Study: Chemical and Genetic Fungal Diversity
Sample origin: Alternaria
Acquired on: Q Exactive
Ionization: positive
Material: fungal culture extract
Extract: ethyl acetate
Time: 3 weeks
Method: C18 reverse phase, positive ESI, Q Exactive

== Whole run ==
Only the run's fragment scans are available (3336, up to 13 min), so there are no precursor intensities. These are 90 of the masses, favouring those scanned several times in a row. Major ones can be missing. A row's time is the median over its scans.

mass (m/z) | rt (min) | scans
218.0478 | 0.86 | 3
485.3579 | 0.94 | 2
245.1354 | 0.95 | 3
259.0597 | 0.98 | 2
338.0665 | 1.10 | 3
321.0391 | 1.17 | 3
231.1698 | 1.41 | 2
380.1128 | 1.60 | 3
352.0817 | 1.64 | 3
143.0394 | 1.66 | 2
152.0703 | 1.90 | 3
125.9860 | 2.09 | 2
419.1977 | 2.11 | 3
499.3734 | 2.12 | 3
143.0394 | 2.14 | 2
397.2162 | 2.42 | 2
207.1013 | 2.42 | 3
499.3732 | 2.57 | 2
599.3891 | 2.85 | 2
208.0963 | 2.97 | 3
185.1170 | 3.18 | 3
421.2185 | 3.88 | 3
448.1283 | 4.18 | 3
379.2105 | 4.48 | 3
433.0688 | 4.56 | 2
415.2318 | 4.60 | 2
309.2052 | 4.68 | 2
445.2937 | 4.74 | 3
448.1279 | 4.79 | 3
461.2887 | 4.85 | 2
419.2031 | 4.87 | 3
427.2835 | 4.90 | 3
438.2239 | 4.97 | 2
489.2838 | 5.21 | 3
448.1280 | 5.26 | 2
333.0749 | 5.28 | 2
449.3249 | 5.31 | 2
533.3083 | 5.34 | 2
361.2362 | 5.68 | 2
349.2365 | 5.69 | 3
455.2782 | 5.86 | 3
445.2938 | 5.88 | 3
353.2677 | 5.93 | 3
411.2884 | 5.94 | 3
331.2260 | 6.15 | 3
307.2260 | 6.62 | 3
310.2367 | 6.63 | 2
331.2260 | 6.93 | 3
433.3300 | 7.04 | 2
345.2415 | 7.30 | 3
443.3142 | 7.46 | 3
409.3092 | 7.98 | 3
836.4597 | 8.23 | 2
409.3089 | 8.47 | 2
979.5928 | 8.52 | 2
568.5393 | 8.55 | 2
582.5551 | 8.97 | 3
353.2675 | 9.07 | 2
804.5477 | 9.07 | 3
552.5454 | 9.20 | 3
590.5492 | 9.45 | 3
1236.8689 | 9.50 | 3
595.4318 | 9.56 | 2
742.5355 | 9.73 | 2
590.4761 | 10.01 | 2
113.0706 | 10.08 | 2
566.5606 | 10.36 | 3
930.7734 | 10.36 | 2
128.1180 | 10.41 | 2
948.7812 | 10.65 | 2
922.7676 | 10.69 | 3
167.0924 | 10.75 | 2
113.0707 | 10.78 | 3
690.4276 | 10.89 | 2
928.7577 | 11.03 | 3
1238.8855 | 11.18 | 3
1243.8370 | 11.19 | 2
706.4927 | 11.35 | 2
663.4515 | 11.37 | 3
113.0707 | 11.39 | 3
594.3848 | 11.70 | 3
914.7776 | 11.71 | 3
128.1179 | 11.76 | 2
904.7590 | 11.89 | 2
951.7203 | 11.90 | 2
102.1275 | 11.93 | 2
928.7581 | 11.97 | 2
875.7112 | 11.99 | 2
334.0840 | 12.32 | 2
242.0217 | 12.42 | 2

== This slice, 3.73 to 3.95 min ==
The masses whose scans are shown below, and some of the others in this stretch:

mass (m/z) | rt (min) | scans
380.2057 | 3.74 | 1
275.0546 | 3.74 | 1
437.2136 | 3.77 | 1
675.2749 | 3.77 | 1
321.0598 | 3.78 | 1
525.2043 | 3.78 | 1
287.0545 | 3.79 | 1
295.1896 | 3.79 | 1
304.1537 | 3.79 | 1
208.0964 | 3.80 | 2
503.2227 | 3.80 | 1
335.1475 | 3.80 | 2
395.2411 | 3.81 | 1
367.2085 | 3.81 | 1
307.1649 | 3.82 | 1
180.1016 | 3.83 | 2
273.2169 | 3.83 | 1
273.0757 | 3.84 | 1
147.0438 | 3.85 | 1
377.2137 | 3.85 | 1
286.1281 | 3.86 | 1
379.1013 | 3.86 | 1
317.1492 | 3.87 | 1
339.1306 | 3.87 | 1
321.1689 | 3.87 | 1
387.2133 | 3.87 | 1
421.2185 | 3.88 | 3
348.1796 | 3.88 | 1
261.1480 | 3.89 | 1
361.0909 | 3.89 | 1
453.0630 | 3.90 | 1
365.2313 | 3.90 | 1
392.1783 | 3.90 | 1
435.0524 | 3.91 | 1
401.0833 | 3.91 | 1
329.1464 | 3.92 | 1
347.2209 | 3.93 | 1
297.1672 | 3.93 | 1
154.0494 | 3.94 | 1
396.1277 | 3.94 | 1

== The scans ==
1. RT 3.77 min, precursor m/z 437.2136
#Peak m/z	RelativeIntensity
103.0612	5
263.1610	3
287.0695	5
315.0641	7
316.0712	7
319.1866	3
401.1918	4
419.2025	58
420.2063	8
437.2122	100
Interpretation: Likely formula C21H34O8 ([M+Na]+, ion C21H34NaO8+).

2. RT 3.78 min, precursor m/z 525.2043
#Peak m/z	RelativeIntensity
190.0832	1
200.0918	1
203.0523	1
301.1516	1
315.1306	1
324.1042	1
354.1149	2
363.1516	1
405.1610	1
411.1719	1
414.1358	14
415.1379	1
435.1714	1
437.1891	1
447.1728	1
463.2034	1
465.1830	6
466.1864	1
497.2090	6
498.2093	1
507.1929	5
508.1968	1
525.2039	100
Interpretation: Neutral losses: H2O to 507.1929, CO to 497.2090, C2H4O2 to 465.1830. Candidate ion formulas, none certain: C28H33N2O6S+ 0.31; C22H34N2NaO11+ 0.09.

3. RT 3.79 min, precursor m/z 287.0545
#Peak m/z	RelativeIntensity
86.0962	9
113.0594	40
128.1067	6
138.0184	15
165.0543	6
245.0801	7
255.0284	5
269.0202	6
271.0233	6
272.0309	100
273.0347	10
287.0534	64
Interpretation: The ion is C15H11O6+.

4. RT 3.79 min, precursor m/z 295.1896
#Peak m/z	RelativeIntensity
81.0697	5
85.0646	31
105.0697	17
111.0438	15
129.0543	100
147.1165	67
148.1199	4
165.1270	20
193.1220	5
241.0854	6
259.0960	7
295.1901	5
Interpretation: Assigned product ions: 147.1165 C11H15+, 129.0543 C6H9O3+. Likely formula C17H26O4 ([M+H]+, ion C17H27O4+).

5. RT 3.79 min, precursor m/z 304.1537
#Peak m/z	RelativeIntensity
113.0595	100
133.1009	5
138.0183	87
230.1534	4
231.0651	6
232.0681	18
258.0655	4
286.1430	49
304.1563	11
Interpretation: Peaks explained: 286.1430 C17H20NO3+, 138.0183 C6H4NO3+, 113.0595 C6H9O2+. Likely formula C17H21NO4 ([M+H]+, ion C17H22NO4+).
Possible structures for C17H21NO4 [M+H]+ (probability): Solanapyrone F, CC1C=CC2CC(O)CCC2C1c1cc(N)c(C=O)c(=O)o1 0.11; not listed 0.89

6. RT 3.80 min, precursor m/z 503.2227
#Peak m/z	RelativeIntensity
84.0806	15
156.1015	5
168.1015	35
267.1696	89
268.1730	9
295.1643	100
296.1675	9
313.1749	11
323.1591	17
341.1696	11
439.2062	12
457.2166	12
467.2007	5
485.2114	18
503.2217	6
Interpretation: Assigned product ions: 295.1643 C15H23N2O4+, 267.1696 C14H23N2O3+. Formula C22H34N2O11 ([M+H]+), rings plus double bonds: 7. No structure assigned.

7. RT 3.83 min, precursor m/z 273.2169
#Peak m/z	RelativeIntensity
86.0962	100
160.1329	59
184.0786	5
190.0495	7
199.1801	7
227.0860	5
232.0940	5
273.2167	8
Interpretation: Peaks explained: 199.1801 C11H23N2O+, 160.1329 C8H18NO2+, 86.0962 C5H12N+. Likely formula C14H28N2O3 ([M+H]+, ion C14H29N2O3+). Likely class: Carboxylic acids and derivatives.

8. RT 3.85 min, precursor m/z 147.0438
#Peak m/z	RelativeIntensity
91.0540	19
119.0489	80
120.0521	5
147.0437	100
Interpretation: The ion is C9H7O2+.

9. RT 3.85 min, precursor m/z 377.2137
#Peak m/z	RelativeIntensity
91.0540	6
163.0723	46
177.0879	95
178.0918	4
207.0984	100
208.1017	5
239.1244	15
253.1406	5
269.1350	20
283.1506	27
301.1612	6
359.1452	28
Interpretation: Assigned product ions: 207.0984 C8H11N6O+, 177.0879 C7H9N6+. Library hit: COCN(CO)c1nc(N(COC)COC)nc(N(COC)COC)n1; C14H28N6O6; [M+H]+.

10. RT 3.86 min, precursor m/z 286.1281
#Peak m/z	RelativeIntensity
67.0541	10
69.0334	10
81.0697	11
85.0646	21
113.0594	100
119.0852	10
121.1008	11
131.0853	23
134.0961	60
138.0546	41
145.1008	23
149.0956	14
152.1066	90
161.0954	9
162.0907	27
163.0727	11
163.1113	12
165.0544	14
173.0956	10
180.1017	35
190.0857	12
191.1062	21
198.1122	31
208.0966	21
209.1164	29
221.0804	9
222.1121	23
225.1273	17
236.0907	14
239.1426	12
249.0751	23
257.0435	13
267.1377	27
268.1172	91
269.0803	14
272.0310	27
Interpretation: Assigned ions: 268.1172 C13H18NO5+, 152.1066 C9H14NO+, 134.0961 C9H12N+, 113.0594 C6H9O2+. Likely formula C13H19NO6 ([M+H]+, ion C13H20NO6+).

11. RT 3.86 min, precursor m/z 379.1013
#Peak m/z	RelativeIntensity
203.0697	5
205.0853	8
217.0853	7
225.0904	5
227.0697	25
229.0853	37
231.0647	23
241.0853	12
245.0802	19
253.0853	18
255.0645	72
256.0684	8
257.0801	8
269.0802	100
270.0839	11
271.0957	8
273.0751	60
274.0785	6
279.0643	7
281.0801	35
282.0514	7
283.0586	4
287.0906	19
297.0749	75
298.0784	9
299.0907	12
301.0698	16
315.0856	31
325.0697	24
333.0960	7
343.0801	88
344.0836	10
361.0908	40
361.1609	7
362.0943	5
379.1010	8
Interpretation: Assigned product ions: 361.0908 C18H17O8+, 343.0801 C18H15O7+, 297.0749 C17H13O5+, 273.0751 C15H13O5+, 269.0802 C16H13O4+, 255.0645 C15H11O4+. Likely formula C18H18O9 ([M+H]+, ion C18H19O9+).
Possible structures for C18H18O9 [M+H]+ (probability): Alternatain C, COc1cc(O)c2c(c1)C1=CC3OC(O)(C(=O)O)CC3(O)CC1(C)OC2=O 0.38; not listed 0.62

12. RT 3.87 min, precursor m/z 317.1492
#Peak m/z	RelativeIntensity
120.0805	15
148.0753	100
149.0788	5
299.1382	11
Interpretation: Ion formula probably C17H21N2O4+.

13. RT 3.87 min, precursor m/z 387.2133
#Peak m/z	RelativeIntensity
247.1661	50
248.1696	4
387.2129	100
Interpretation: Likely formula C21H32O5 ([M+Na]+, ion C21H32NaO5+).
Possible structures for C21H32O5 [M+Na]+ (probability): Talarolutin B, CC1CC(=O)C2=C(O1)OC1(C)CCC3C(C)(C)C(O)CC(O)C3(C)C1C2 0.22; Tricycloalternarene 6a, CC(CCC(O)C(C)(C)O)C1=CCC2(C)OC3=C(CC12)C(=O)CCC3O 0.11; Tricycloalternarene E, CC(CO)CCCC(C)C1=CCC2(C)OC3=C(CC12O)C(=O)C(O)CC3 0.11; Tricycloalternarene 6b, CC(CCC(O)C(C)(C)O)C1=CCC2(C)OC3=C(CC12)C(=O)C(O)CC3 0.08; not listed 0.48

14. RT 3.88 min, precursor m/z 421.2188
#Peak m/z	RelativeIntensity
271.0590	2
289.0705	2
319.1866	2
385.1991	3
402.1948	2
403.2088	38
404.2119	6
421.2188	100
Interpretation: Assigned product ions: 403.2088 C21H32NaO6+, 319.1866 C17H28NaO4+. Likely formula C21H34O7 ([M+Na]+, ion C21H34NaO7+).

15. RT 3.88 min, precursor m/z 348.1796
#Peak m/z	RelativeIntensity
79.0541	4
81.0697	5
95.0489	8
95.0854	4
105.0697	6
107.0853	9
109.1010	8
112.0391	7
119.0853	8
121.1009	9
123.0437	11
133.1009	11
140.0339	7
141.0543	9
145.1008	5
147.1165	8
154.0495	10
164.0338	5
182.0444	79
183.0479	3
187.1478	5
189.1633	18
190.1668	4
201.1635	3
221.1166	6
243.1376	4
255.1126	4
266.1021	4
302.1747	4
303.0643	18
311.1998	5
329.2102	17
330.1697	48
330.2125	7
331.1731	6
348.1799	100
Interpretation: Likely formula C19H25NO5 ([M+H]+, ion C19H26NO5+).

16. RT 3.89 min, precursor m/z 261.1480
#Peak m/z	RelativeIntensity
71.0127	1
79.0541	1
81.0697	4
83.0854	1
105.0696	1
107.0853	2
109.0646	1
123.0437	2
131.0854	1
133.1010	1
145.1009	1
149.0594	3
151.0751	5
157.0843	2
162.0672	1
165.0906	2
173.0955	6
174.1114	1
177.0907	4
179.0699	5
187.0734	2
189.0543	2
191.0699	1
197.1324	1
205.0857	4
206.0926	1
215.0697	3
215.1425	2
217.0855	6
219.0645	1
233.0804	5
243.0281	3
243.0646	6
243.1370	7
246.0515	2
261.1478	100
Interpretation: Peaks explained: 243.1370 C16H19O2+, 217.0855 C13H13O3+, 179.0699 C10H11O3+, 177.0907 C11H13O2+, 173.0955 C12H13O+, 151.0751 C9H11O2+. The ion is C16H21O3+.

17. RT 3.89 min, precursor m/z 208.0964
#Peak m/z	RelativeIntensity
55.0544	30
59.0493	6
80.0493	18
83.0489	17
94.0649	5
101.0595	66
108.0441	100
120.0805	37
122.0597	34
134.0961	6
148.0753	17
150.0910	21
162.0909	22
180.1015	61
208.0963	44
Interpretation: Fragments: 180.1015 C10H14NO2+, 120.0805 C8H10N+, 108.0441 C6H6NO+, 101.0595 C5H9O2+. The ion is C11H14NO3+.

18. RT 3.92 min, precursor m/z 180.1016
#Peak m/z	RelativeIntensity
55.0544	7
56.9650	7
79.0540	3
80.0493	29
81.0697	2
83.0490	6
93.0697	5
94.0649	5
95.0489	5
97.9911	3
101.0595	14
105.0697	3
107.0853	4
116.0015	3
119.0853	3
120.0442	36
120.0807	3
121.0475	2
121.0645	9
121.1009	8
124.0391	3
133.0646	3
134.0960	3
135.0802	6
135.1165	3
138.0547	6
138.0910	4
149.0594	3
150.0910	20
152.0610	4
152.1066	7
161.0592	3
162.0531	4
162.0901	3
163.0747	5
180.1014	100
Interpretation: Assigned product ions: 150.0910 C9H12NO+, 120.0442 C7H6NO+, 80.0493 C5H6N+. The ion is C10H14NO2+.

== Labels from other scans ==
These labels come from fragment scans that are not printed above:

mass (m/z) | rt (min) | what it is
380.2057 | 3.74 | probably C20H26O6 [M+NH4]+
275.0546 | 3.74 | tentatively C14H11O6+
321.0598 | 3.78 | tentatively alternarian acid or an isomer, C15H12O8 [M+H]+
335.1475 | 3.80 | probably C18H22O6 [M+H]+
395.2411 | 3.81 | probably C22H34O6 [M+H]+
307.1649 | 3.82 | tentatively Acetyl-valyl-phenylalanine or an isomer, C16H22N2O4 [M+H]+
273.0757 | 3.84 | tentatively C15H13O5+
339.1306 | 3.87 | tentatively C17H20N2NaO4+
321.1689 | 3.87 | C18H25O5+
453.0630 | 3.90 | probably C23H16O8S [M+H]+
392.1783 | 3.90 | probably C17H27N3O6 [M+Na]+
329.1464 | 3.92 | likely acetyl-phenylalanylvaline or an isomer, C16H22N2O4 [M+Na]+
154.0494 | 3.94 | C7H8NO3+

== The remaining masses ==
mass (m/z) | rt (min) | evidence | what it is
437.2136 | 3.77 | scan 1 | probably C21H34O8 [M+Na]+
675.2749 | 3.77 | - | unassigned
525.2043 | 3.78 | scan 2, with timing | probably [M+Na]+ of the molecule that gives 503.2227 (C22H34N2O11)
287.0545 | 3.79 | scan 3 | C15H11O6+
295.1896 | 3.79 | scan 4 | probably C17H26O4 [M+H]+
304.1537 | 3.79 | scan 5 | probably C17H21NO4 [M+H]+
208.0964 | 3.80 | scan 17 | C11H14NO3+
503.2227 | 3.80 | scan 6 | probably C22H34N2O11 [M+H]+
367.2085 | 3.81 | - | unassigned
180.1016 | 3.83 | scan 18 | C10H14NO2+
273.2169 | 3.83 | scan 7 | probably C14H28N2O3 [M+H]+
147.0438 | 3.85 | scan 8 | C9H7O2+
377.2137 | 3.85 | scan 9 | putatively COCN(CO)c1nc(N(COC)COC)nc(N(COC)COC)n1, C14H28N6O6 [M+H]+, usually a lab contaminant
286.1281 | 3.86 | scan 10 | probably C13H19NO6 [M+H]+
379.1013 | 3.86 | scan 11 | probably C18H18O9 [M+H]+
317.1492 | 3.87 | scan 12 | tentatively C17H21N2O4+
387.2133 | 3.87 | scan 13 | probably C21H32O5 [M+Na]+
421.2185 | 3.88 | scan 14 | probably C21H34O7 [M+Na]+
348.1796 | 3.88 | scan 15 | probably C19H25NO5 [M+H]+
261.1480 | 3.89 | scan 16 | C16H21O3+
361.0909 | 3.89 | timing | probably [M+H-H2O]+ of the molecule that gives 379.1013 (C18H18O9)
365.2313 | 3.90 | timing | probably [M+H]+ of the molecule that gives 387.2133 (C21H32O5)
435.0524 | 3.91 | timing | probably [M+H-H2O]+ of the molecule that gives 453.0630 (C23H16O8S)
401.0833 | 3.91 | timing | probably [M+Na]+ of the molecule that gives 379.1013 (C18H18O9)
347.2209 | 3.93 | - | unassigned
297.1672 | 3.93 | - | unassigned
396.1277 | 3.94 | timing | probably [M+NH4]+ of the molecule that gives 379.1013 (C18H18O9)

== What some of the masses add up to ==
- At 3.80 min, 2 masses probably come from one molecule, C22H34N2O11: 503.2227 [M+H]+ and 525.2043 [M+Na]+.
- At 3.86 min, 4 masses probably come from one molecule, C18H18O9: 379.1013 [M+H]+, 401.0833 [M+Na]+, 396.1277 [M+NH4]+ and 361.0909 [M+H-H2O]+.
- At 3.87 min, 2 masses probably come from one molecule, C21H32O5: 387.2133 [M+Na]+ and 365.2313 [M+H]+.
- At 3.90 min, 2 masses probably come from one molecule, C23H16O8S: 453.0630 [M+H]+ and 435.0524 [M+H-H2O]+.